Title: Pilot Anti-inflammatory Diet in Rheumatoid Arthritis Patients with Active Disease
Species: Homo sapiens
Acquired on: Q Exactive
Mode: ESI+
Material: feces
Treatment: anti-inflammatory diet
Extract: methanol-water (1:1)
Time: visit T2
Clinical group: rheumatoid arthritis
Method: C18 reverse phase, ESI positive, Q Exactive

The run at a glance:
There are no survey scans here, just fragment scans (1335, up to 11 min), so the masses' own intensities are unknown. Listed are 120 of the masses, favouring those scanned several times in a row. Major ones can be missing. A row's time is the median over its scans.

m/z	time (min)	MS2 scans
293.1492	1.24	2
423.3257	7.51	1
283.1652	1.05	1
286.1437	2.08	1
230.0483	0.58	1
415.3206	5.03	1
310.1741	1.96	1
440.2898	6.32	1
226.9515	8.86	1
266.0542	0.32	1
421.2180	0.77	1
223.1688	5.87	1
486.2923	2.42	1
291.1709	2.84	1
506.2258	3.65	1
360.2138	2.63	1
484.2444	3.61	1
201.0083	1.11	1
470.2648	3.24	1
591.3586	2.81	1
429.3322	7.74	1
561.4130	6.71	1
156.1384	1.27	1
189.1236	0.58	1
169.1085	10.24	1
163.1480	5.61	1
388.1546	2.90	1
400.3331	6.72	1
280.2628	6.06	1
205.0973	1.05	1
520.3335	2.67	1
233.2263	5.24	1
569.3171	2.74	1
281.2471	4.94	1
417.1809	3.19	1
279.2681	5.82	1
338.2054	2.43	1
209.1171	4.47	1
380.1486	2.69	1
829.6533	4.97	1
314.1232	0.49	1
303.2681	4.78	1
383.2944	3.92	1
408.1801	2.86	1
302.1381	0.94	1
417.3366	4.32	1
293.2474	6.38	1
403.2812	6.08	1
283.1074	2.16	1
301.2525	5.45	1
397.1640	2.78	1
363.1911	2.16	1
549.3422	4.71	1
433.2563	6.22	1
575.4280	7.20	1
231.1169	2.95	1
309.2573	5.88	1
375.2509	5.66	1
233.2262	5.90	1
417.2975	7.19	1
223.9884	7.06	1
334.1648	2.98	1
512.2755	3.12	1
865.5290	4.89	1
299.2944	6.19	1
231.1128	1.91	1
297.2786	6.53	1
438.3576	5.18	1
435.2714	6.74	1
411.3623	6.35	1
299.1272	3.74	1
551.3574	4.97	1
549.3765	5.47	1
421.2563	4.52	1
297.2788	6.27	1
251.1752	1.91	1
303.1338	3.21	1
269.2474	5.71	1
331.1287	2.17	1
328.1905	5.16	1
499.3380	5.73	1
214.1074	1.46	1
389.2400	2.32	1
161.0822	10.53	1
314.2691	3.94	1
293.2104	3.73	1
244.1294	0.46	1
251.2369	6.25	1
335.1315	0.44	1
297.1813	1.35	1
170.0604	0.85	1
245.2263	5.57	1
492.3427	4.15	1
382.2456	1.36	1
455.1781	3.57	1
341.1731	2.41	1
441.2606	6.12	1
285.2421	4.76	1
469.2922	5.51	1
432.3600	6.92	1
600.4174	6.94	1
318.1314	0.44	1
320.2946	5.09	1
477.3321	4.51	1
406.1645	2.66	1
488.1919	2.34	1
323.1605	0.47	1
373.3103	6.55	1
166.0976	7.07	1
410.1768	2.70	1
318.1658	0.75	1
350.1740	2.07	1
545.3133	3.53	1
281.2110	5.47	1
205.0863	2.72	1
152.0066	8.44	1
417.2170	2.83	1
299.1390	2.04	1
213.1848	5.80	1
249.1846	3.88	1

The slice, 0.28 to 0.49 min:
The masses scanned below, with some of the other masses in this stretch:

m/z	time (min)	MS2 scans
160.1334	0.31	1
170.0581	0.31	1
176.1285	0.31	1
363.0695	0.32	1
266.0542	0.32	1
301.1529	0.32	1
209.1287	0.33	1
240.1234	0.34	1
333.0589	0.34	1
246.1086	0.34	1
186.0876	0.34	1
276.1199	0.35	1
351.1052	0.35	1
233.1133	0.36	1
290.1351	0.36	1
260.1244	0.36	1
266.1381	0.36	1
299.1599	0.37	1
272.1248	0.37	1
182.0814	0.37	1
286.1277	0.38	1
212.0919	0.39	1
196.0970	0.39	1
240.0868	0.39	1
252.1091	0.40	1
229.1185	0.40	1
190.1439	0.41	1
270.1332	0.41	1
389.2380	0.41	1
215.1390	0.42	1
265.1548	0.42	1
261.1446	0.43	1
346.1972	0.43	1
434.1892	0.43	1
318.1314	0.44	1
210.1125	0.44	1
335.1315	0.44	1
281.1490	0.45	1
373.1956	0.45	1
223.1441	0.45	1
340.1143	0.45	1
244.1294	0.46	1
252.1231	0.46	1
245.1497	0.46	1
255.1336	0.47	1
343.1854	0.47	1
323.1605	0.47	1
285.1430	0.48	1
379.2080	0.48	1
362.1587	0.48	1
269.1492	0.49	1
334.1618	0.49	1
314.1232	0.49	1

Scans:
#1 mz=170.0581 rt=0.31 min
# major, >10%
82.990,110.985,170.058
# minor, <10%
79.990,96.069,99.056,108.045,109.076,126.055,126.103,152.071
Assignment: Precursor loses C3H9N to 110.985. By mass alone: 108.045 C6H6NO+, 99.056 C4H7N2O+. Candidate ion formulas, none certain: C4H13NO4P+ 0.10.

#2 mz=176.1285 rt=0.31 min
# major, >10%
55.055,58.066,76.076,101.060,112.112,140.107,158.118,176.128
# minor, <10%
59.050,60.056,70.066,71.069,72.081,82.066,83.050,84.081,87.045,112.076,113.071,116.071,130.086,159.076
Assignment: [M+H]+ of C8H17NO3; best candidate, uncertain: 5-(2-hydroxypropylamino)pentanoic acid, CC(O)CNCCCCC(=O)O.
Annotated peaks:
176.128 = precursor
158.118 = C8H16NO2+ (H2O lost)
140.107 = C8H14NO+ (2 H2O lost)
130.086 = C6H12NO2+ (C2H6O lost)
116.071 = C5H10NO2+ (C3H8O lost)
112.112 = C7H14N+ (CH2O2 + H2O lost)
112.076 = C6H10NO+
101.060 = C5H9O2+ (C3H9NO lost)
87.045 = C4H7O2+ (C4H11NO lost)
83.050 = C5H7O+
82.066 = C5H8N+
76.076 = C3H10NO+ (C5H8O2 lost)
72.081 = C4H10N+ (C4H8O3 lost)
70.066 = C4H8N+ (C4H10O3 lost)
59.050 = C3H7O+ (C5H11NO2 lost)
58.066 = C3H8N+ (C5H10O3 lost)
55.055 = C4H7+ (C4H11NO3 lost)
Candidates for C8H17NO3 [M+H]+, with the chance of each:
5-(2-hydroxypropylamino)pentanoic acid, CC(O)CNCCCCC(=O)O 0.65
other 0.35

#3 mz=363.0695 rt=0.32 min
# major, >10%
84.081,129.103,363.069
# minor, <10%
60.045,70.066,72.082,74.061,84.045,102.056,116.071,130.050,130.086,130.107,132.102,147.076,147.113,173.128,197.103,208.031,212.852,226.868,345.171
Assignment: By mass alone: 147.113 C6H15N2O2+, 147.076 C5H11N2O3+, 132.102 C6H14NO2+, 130.086 C6H12NO2+, 130.050 C5H8NO3+, 129.103 C6H13N2O+, 116.071 C5H10NO2+, 102.056 C4H8NO2+, 84.081 C5H10N+, 84.045 C4H6NO+, 74.061 C3H8NO+, 72.082 C4H10N+, 70.066 C4H8N+. Commonly read as 84.081 (lysine or pipecolate immonium), 70.066 (proline immonium), though other structures fit. Candidate ion formulas, none certain: C11H16N4O8P+ 0.22.

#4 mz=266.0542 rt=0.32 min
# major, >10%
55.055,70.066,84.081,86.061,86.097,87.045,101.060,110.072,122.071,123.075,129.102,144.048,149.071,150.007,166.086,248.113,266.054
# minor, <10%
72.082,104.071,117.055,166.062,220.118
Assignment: By mass alone: 129.102 C6H13N2O+, 122.071 C6H8N3+, 117.055 C5H9O3+, 110.072 C5H8N3+, 104.071 C4H10NO2+, 101.060 C5H9O2+, 87.045 C4H7O2+, 86.097 C5H12N+, 86.061 C4H8NO+, 84.081 C5H10N+, 72.082 C4H10N+, 70.066 C4H8N+, 55.055 C4H7+. Commonly read as 110.072 (histidine immonium), 86.097 (leucine or isoleucine immonium), 84.081 (lysine or pipecolate immonium), though other structures fit.

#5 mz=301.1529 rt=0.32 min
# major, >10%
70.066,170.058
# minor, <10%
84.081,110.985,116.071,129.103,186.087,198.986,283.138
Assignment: By mass alone: 84.081 C5H10N+, 70.066 C4H8N+.

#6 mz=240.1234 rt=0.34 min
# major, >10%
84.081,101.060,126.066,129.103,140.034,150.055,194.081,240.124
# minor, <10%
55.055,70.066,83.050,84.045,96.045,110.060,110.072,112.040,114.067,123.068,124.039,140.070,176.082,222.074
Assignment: Tentative composition C12H18NO4+. This scan alone may not settle the call.
Annotated peaks:
240.124 = precursor
194.081 = C10H12NO3+ (C2H6O lost)
150.055 = C8H8NO2+ (C4H10O2 lost)
140.070 = C7H10NO2+ (C5H8O2 lost)
140.034 = C6H6NO3+ (C6H12O lost)
124.039 = C6H6NO2+ (C6H12O2 lost)
112.040 = C5H6NO2+ (C7H12O2 lost)
110.060 = C6H8NO+ (C6H10O3 lost)
101.060 = C5H9O2+ (C7H9NO2 lost)
96.045 = C5H6NO+ (C7H12O3 lost)
84.081 = C5H10N+ (C7H8O4 lost)
84.045 = C4H6NO+ (C8H12O3 lost)
83.050 = C5H7O+ (C7H11NO3 lost)
70.066 = C4H8N+ (C8H10O4 lost)
55.055 = C4H7+ (C8H11NO4 lost)

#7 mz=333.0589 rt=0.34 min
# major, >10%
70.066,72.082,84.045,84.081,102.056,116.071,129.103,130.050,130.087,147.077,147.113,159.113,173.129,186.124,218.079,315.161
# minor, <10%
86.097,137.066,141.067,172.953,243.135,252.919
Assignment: By mass alone: 147.113 C6H15N2O2+, 147.077 C5H11N2O3+, 141.067 C6H9N2O2+, 130.087 C6H12NO2+, 130.050 C5H8NO3+, 129.103 C6H13N2O+, 116.071 C5H10NO2+, 102.056 C4H8NO2+, 84.081 C5H10N+, 84.045 C4H6NO+, 72.082 C4H10N+, 70.066 C4H8N+. Commonly read as 84.081 (lysine or pipecolate immonium), 70.066 (proline immonium), though other structures fit.

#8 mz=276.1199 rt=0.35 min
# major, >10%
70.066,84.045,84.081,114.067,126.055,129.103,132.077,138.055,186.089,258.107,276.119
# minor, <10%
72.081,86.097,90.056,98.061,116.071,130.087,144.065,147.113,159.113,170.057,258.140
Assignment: Tentative composition C10H18N3O6+. This scan alone may not settle the call.
Annotated peaks:
276.119 = precursor
186.089 = C7H12N3O3+ (C3H6O3 lost)
170.057 = C6H8N3O3+ (C4H10O3 lost)
159.113 = C7H15N2O2+ (C3H3NO4 lost)
147.113 = C6H15N2O2+ (C4H3NO4 lost)
144.065 = C6H10NO3+ (C4H8N2O3 lost)
138.055 = C7H8NO2+ (C3H10N2O4 lost)
132.077 = C4H10N3O2+ (C6H8O4 lost)
130.087 = C6H12NO2+ (C4H6N2O4 lost)
129.103 = C6H13N2O+ (C4H5NO5 lost)
126.055 = C6H8NO2+ (C4H10N2O4 lost)
116.071 = C5H10NO2+ (C5H8N2O4 lost)
114.067 = C4H8N3O+ (C6H10O5 lost)
98.061 = C5H8NO+ (C5H10N2O5 lost)
90.056 = C3H8NO2+ (C7H10N2O4 lost)
86.097 = C5H12N+ (C5H6N2O6 lost)
84.081 = C5H10N+ (C5H8N2O6 lost)
84.045 = C4H6NO+ (C6H12N2O5 lost)
72.081 = C4H10N+
70.066 = C4H8N+

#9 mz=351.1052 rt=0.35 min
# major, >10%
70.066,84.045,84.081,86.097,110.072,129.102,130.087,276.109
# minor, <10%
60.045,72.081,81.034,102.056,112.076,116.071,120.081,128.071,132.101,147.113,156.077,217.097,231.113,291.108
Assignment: By mass alone: 156.077 C6H10N3O2+, 147.113 C6H15N2O2+, 130.087 C6H12NO2+, 129.102 C6H13N2O+, 128.071 C6H10NO2+, 120.081 C8H10N+, 116.071 C5H10NO2+, 112.076 C6H10NO+, 110.072 C5H8N3+, 102.056 C4H8NO2+, 86.097 C5H12N+, 84.081 C5H10N+, 84.045 C4H6NO+, 81.034 C5H5O+, 72.081 C4H10N+, 70.066 C4H8N+. Commonly read as 110.072 (histidine immonium), 84.081 (lysine or pipecolate immonium), 70.066 (proline immonium), though other structures fit.

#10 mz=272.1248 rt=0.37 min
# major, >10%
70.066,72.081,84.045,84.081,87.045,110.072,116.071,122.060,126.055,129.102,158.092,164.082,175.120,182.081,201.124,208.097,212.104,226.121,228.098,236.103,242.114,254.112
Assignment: Precursor loses C2H4O2 to 212.104, C6H10O5 to 110.072. By mass alone: 158.092 C6H12N3O2+, 129.102 C6H13N2O+, 126.055 C6H8NO2+, 122.060 C7H8NO+, 116.071 C5H10NO2+, 110.072 C5H8N3+, 87.045 C4H7O2+, 84.081 C5H10N+, 84.045 C4H6NO+, 72.081 C4H10N+, 70.066 C4H8N+. Commonly read as 110.072 (histidine immonium), 84.081 (lysine or pipecolate immonium), 84.045 (glutamate or glutamine fragment), though other structures fit.

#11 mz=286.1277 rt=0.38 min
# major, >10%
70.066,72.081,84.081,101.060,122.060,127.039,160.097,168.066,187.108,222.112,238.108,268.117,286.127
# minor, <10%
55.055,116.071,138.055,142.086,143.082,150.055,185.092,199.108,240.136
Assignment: Precursor loses CH2O2 + H2O to 222.112. Candidate ion formulas, none certain: C13H20NO6+ 0.84. The first would be C13H19NO6 as [M+H]+. Under C13H20NO6+: fragment formulas: 238.108 C12H16NO4+, 168.066 C8H10NO3+, 160.097 C7H14NO3+, 150.055 C8H8NO2+, 142.086 C7H12NO2+, 138.055 C7H8NO2+, 127.039 C6H7O3+, 122.060 C7H8NO+, 116.071 C5H10NO2+, 101.060 C5H9O2+, 84.081 C5H10N+, 72.081 C4H10N+, 70.066 C4H8N+, 55.055 C4H7+.

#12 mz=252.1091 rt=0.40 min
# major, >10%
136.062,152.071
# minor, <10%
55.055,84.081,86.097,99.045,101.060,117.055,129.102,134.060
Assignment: Formula C10H13N5O3, ion [M+H]+. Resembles Deoxyadenosine (Nc1ncnc2c1ncn2C1CC(O)C(CO)O1) but not peak for peak; possibly an isomer.
Annotated peaks:
136.062 = C5H6N5+ (C5H8O3 lost)
117.055 = C5H9O3+ (C5H5N5 lost)
99.045 = C5H7O2+ (C5H7N5O lost)

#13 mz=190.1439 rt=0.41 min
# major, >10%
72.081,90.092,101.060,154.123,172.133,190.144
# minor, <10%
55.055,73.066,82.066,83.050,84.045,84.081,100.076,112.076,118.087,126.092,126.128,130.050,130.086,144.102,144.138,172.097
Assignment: C9H20NO3+; most likely C9H19NO3 as [M+H]+. No structure assigned.
Annotated peaks:
190.144 = precursor
172.133 = C9H18NO2+ (H2O lost)
154.123 = C9H16NO+ (2 H2O lost)
144.138 = C8H18NO+ (CH2O2 lost)
144.102 = C7H14NO2+ (C2H6O lost)
130.086 = C6H12NO2+ (C3H8O lost)
126.128 = C8H16N+ (CH2O2 + H2O lost)
126.092 = C7H12NO+
118.087 = C5H12NO2+ (C4H8O lost)
112.076 = C6H10NO+
101.060 = C5H9O2+ (C4H11NO lost)
100.076 = C5H10NO+ (C4H10O2 lost)
90.092 = C4H12NO+ (C5H8O2 lost)
84.081 = C5H10N+ (C4H10O3 lost)
84.045 = C4H6NO+
83.050 = C5H7O+
82.066 = C5H8N+
73.066 = C4H9O+ (C5H11NO2 lost)
72.081 = C4H10N+ (C5H10O3 lost)
55.055 = C4H7+ (C5H13NO3 lost)
Candidates for C9H19NO3 [M+H]+, with the chance of each:
CC(O)C(C)NCCCCC(=O)O (in silico) 0.08
5-(4-hydroxybutylamino)pentanoic acid, O=C(O)CCCCNCCCCO 0.07
other 0.85

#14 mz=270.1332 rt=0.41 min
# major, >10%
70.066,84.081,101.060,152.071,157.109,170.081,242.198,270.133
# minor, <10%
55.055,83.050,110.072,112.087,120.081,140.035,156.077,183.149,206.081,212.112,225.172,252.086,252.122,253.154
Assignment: Precursor loses H2O to 252.122. By mass alone: 170.081 C8H12NO3+, 152.071 C8H10NO2+, 140.035 C6H6NO3+, 120.081 C8H10N+, 112.087 C5H10N3+, 101.060 C5H9O2+, 84.081 C5H10N+, 83.050 C5H7O+, 70.066 C4H8N+. Commonly read as 84.081 (lysine or pipecolate immonium), 70.066 (proline immonium), though other structures fit.

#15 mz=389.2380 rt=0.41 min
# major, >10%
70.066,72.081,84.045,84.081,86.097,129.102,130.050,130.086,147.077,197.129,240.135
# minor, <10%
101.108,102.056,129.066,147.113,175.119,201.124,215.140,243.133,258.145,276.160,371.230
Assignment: Tentatively glutamylleucyllysine, CC(C)CC(NC(=O)C(N)CCC(=O)O)C(=O)NC(CCCCN)C(=O)O or a related isomer (C17H32N4O6, [M+H]+).
Annotated peaks:
371.230 = C17H31N4O5+ (H2O lost)
276.160 = C16H22NO3+
258.145 = C11H20N3O4+ (C6H13NO2 lost)
240.135 = C11H18N3O3+ (C6H15NO3 lost)
215.140 = C10H19N2O3+ (C7H14N2O3 lost)
201.124 = C9H17N2O3+ (C8H16N2O3 lost)
197.129 = C10H17N2O2+ (C7H16N2O4 lost)
147.113 = C6H15N2O2+
147.077 = C5H11N2O3+
130.086 = C6H12NO2+
130.050 = C5H8NO3+
129.102 = C6H13N2O+
102.056 = C4H8NO2+
101.108 = C5H13N2+
86.097 = C5H12N+
84.081 = C5H10N+
84.045 = C4H6NO+
72.081 = C4H10N+
70.066 = C4H8N+
Candidates for C17H32N4O6 [M+H]+, with the chance of each:
glutamylleucyllysine, CC(C)CC(NC(=O)C(N)CCC(=O)O)C(=O)NC(CCCCN)C(=O)O 0.21
leucylglutamyllysine, CC(C)CC(N)C(=O)NC(CCC(=O)O)C(=O)NC(CCCCN)C(=O)O 0.09
glutamylisoleucyllysine, CCC(C)C(NC(=O)C(N)CCC(=O)O)C(=O)NC(CCCCN)C(=O)O 0.06
IEK, CCC(C)C(N)C(=O)NC(CCC(=O)O)C(=O)NC(CCCCN)C(=O)O 0.04
other 0.60

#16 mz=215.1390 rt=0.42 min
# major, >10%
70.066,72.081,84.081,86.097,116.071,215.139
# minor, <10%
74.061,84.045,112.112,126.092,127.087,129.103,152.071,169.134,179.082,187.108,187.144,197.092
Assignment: C10H19N2O3+; most likely C10H18N2O3 as [M+H]+. No structure assigned.
Annotated peaks:
215.139 = precursor
187.144 = C9H19N2O2+ (CO lost)
169.134 = C9H17N2O+ (CH2O2 lost)
126.092 = C7H12NO+ (C3H7NO2 lost)
116.071 = C5H10NO2+ (C5H9NO lost)
86.097 = C5H12N+ (C5H7NO3 lost)
84.081 = C5H10N+ (C5H9NO3 lost)
72.081 = C4H10N+ (C6H9NO3 lost)
70.066 = C4H8N+ (C6H11NO3 lost)
Candidates for C10H18N2O3 [M+H]+, with the chance of each:
H-Pro-Val-OH, CC(C)C(NC(=O)C1CCCN1)C(=O)O 0.16
other 0.84

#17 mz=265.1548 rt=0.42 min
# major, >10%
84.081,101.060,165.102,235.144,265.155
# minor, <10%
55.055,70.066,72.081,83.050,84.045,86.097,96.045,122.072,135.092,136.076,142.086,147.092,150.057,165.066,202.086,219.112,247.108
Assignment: Tentative composition C14H21N2O3+. This scan alone may not settle the call.
Annotated peaks:
265.155 = precursor
235.144 = C13H19N2O2+ (CH2O lost)
202.086 = C12H12NO2+
165.102 = C9H13N2O+ (C5H8O2 lost)
165.066 = C8H9N2O2+ (C6H12O lost)
147.092 = C9H11N2+ (C5H10O3 lost)
142.086 = C7H12NO2+ (C7H9NO lost)
136.076 = C8H10NO+ (C6H11NO2 lost)
135.092 = C8H11N2+ (C6H10O3 lost)
101.060 = C5H9O2+ (C9H12N2O lost)
96.045 = C5H6NO+ (C9H15NO2 lost)
86.097 = C5H12N+ (C9H9NO3 lost)
84.081 = C5H10N+ (C9H11NO3 lost)
84.045 = C4H6NO+ (C10H15NO2 lost)
83.050 = C5H7O+ (C9H14N2O2 lost)
72.081 = C4H10N+ (C10H11NO3 lost)
70.066 = C4H8N+ (C10H13NO3 lost)
55.055 = C4H7+

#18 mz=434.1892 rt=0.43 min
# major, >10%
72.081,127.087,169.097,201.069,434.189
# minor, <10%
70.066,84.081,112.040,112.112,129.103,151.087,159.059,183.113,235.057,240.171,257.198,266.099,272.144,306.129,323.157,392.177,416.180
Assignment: C17H32N5O4S2+; most likely C17H31N5O4S2 as [M+H]+. No structure assigned.
Annotated peaks:
434.189 = precursor
416.180 = C17H30N5O3S2+ (H2O lost)
323.157 = C12H27N4O2S2+ (C5H5NO2 lost)
272.144 = C12H22N3O2S+ (C5H10N2O2S lost)
266.099 = C9H20N3O2S2+ (C8H12N2O2 lost)
257.198 = C12H25N4O2+ (C5H7NO2S2 lost)
240.171 = C12H22N3O2+ (C5H10N2O2S2 lost)
235.057 = C8H15N2O2S2+ (C9H17N3O2 lost)
183.113 = C9H15N2O2+
169.097 = C8H13N2O2+
159.059 = C6H11N2OS+
151.087 = C8H11N2O+
129.103 = C6H13N2O+
127.087 = C6H11N2O+
112.112 = C7H14N+
112.040 = C5H6NO2+
84.081 = C5H10N+
72.081 = C4H10N+
70.066 = C4H8N+

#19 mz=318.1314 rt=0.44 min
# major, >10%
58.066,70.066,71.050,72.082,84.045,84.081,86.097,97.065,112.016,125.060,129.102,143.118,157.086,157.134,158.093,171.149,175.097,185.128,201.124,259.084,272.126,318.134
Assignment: Precursor loses CH2O2 to 272.126. By mass alone: 158.093 C6H12N3O2+, 157.134 C8H17N2O+, 157.086 C8H13O3+, 143.118 C7H15N2O+, 129.102 C6H13N2O+, 125.060 C7H9O2+, 97.065 C6H9O+, 86.097 C5H12N+, 84.081 C5H10N+, 84.045 C4H6NO+, 72.082 C4H10N+, 71.050 C4H7O+, 70.066 C4H8N+, 58.066 C3H8N+. Commonly read as 86.097 (leucine or isoleucine immonium), 84.081 (lysine or pipecolate immonium), 70.066 (proline immonium), though other structures fit.

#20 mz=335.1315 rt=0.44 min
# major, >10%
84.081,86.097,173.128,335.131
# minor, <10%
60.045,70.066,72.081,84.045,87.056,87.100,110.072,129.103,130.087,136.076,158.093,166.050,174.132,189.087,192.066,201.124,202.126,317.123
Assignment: Precursor loses H2O to 317.123. By mass alone: 158.093 C6H12N3O2+, 136.076 C8H10NO+, 130.087 C6H12NO2+, 129.103 C6H13N2O+, 110.072 C5H8N3+, 87.056 C3H7N2O+, 86.097 C5H12N+, 84.081 C5H10N+, 84.045 C4H6NO+, 72.081 C4H10N+, 70.066 C4H8N+, 60.045 C2H6NO+. Commonly read as 136.076 (tyrosine immonium), 110.072 (histidine immonium), 86.097 (leucine or isoleucine immonium), though other structures fit.

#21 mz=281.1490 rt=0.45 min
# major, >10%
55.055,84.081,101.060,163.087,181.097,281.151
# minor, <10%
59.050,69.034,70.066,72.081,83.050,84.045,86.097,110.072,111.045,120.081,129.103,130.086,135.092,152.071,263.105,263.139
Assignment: Tentative composition C14H21N2O4+. Another ion of the same compound would help confirm this.
Annotated peaks:
281.151 = precursor
263.139 = C14H19N2O3+ (H2O lost)
181.097 = C9H13N2O2+ (C5H8O2 lost)
163.087 = C9H11N2O+ (C5H10O3 lost)
152.071 = C8H10NO2+ (C6H11NO2 lost)
135.092 = C8H11N2+ (C6H10O4 lost)
130.086 = C6H12NO2+ (C8H9NO2 lost)
129.103 = C6H13N2O+ (C8H8O3 lost)
120.081 = C8H10N+ (C6H11NO4 lost)
111.045 = C6H7O2+ (C8H14N2O2 lost)
101.060 = C5H9O2+ (C9H12N2O2 lost)
86.097 = C5H12N+ (C9H9NO4 lost)
84.081 = C5H10N+ (C9H11NO4 lost)
84.045 = C4H6NO+ (C10H15NO3 lost)
83.050 = C5H7O+ (C9H14N2O3 lost)
72.081 = C4H10N+
70.066 = C4H8N+
69.034 = C4H5O+
59.050 = C3H7O+
55.055 = C4H7+

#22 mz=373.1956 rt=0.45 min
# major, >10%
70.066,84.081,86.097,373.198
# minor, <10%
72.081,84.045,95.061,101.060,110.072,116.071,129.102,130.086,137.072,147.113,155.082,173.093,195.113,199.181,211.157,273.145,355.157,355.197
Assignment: By mass alone: 155.082 C7H11N2O2+, 147.113 C6H15N2O2+, 137.072 C7H9N2O+, 130.086 C6H12NO2+, 129.102 C6H13N2O+, 116.071 C5H10NO2+, 101.060 C5H9O2+, 95.061 C5H7N2+, 86.097 C5H12N+, 84.081 C5H10N+, 84.045 C4H6NO+, 72.081 C4H10N+, 70.066 C4H8N+. Commonly read as 86.097 (leucine or isoleucine immonium), 84.081 (lysine or pipecolate immonium), 84.045 (glutamate or glutamine fragment), though other structures fit. Candidate ion formulas, none certain: C17H29N2O7+ 0.10.

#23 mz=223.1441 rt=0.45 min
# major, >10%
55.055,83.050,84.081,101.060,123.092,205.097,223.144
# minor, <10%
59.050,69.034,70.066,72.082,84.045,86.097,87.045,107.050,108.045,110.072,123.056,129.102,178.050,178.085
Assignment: Tentative composition C12H19N2O2+.
Annotated peaks:
223.144 = precursor
129.102 = C6H13N2O+ (C6H6O lost)
123.092 = C7H11N2+ (C5H8O2 lost)
101.060 = C5H9O2+ (C7H10N2 lost)
87.045 = C4H7O2+ (C8H12N2 lost)
86.097 = C5H12N+ (C7H7NO2 lost)
84.081 = C5H10N+ (C7H9NO2 lost)
83.050 = C5H7O+ (C7H12N2O lost)
70.066 = C4H8N+ (C8H11NO2 lost)
59.050 = C3H7O+ (C9H12N2O lost)
55.055 = C4H7+ (C8H12N2O2 lost)

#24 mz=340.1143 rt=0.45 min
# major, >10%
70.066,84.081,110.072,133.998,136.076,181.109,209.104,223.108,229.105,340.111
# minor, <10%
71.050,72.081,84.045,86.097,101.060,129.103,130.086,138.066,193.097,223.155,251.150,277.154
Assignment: By mass alone: 138.066 C6H8N3O+, 136.076 C8H10NO+, 129.103 C6H13N2O+, 110.072 C5H8N3+, 101.060 C5H9O2+, 86.097 C5H12N+, 84.081 C5H10N+, 84.045 C4H6NO+, 72.081 C4H10N+, 71.050 C4H7O+, 70.066 C4H8N+. Commonly read as 136.076 (tyrosine immonium), 110.072 (histidine immonium), 86.097 (leucine or isoleucine immonium), though other structures fit.

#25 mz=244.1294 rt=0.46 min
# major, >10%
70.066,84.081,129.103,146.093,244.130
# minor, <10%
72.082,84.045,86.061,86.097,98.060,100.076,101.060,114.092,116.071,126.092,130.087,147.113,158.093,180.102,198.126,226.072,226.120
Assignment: Tentative composition C10H18N3O4+.
Annotated peaks:
244.130 = precursor
158.093 = C6H12N3O2+ (C4H6O2 lost)
147.113 = C6H15N2O2+ (C4H3NO2 lost)
146.093 = C5H12N3O2+ (C5H6O2 lost)
130.087 = C6H12NO2+ (C4H6N2O2 lost)
129.103 = C6H13N2O+ (C4H5NO3 lost)
126.092 = C7H12NO+ (C3H6N2O3 lost)
116.071 = C5H10NO2+ (C5H8N2O2 lost)
114.092 = C6H12NO+ (C4H6N2O3 lost)
101.060 = C5H9O2+ (C5H9N3O2 lost)
100.076 = C5H10NO+ (C5H8N2O3 lost)
98.060 = C5H8NO+ (C5H10N2O3 lost)
86.097 = C5H12N+ (C5H6N2O4 lost)
86.061 = C4H8NO+ (C6H10N2O3 lost)
84.081 = C5H10N+ (C5H8N2O4 lost)
84.045 = C4H6NO+ (C6H12N2O3 lost)
72.082 = C4H10N+ (C6H8N2O4 lost)
70.066 = C4H8N+ (C6H10N2O4 lost)

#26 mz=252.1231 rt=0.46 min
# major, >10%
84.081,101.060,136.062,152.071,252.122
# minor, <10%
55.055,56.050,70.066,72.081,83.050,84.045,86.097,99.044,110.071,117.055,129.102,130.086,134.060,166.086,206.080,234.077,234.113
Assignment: Tentative composition C13H18NO4+.

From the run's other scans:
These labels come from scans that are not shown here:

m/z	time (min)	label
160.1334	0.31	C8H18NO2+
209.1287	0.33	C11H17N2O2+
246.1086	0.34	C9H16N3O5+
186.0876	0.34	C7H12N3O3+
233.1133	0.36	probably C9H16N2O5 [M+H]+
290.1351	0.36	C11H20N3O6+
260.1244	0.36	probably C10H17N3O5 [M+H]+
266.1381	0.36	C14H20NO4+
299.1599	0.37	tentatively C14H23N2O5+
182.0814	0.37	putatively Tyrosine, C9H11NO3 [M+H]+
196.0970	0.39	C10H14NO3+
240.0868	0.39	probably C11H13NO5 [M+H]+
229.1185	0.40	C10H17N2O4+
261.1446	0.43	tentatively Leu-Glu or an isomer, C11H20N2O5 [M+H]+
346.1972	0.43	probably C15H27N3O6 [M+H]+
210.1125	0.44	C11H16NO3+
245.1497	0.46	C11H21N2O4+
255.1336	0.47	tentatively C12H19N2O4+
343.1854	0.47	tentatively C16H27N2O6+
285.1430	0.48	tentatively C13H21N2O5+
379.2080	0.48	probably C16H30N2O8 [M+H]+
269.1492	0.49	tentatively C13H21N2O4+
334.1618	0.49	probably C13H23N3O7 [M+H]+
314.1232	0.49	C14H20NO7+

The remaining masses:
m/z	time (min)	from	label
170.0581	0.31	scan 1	unknown
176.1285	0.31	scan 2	tentatively 5-(2-hydroxypropylamino)pentanoic acid, C8H17NO3 [M+H]+
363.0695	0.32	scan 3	unknown
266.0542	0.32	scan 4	unknown
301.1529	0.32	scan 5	unknown
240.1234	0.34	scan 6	tentatively C12H18NO4+
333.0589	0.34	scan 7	unknown
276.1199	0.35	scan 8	tentatively C10H18N3O6+
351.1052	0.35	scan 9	unknown
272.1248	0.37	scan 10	unknown
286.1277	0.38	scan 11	unknown
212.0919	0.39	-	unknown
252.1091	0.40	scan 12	tentatively Deoxyadenosine or an isomer, C10H13N5O3 [M+H]+
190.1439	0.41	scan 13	probably C9H19NO3 [M+H]+
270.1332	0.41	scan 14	unknown
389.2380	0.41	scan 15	tentatively glutamylleucyllysine or an isomer, C17H32N4O6 [M+H]+
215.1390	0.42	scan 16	probably C10H18N2O3 [M+H]+
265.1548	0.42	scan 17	tentatively C14H21N2O3+
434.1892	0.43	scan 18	probably C17H31N5O4S2 [M+H]+
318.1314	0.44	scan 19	unknown
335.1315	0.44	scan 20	unknown
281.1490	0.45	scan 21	tentatively C14H21N2O4+
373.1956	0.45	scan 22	unknown
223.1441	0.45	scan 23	tentatively C12H19N2O2+
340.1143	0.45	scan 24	unknown
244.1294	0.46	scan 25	tentatively C10H18N3O4+
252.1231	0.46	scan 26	tentatively C13H18NO4+
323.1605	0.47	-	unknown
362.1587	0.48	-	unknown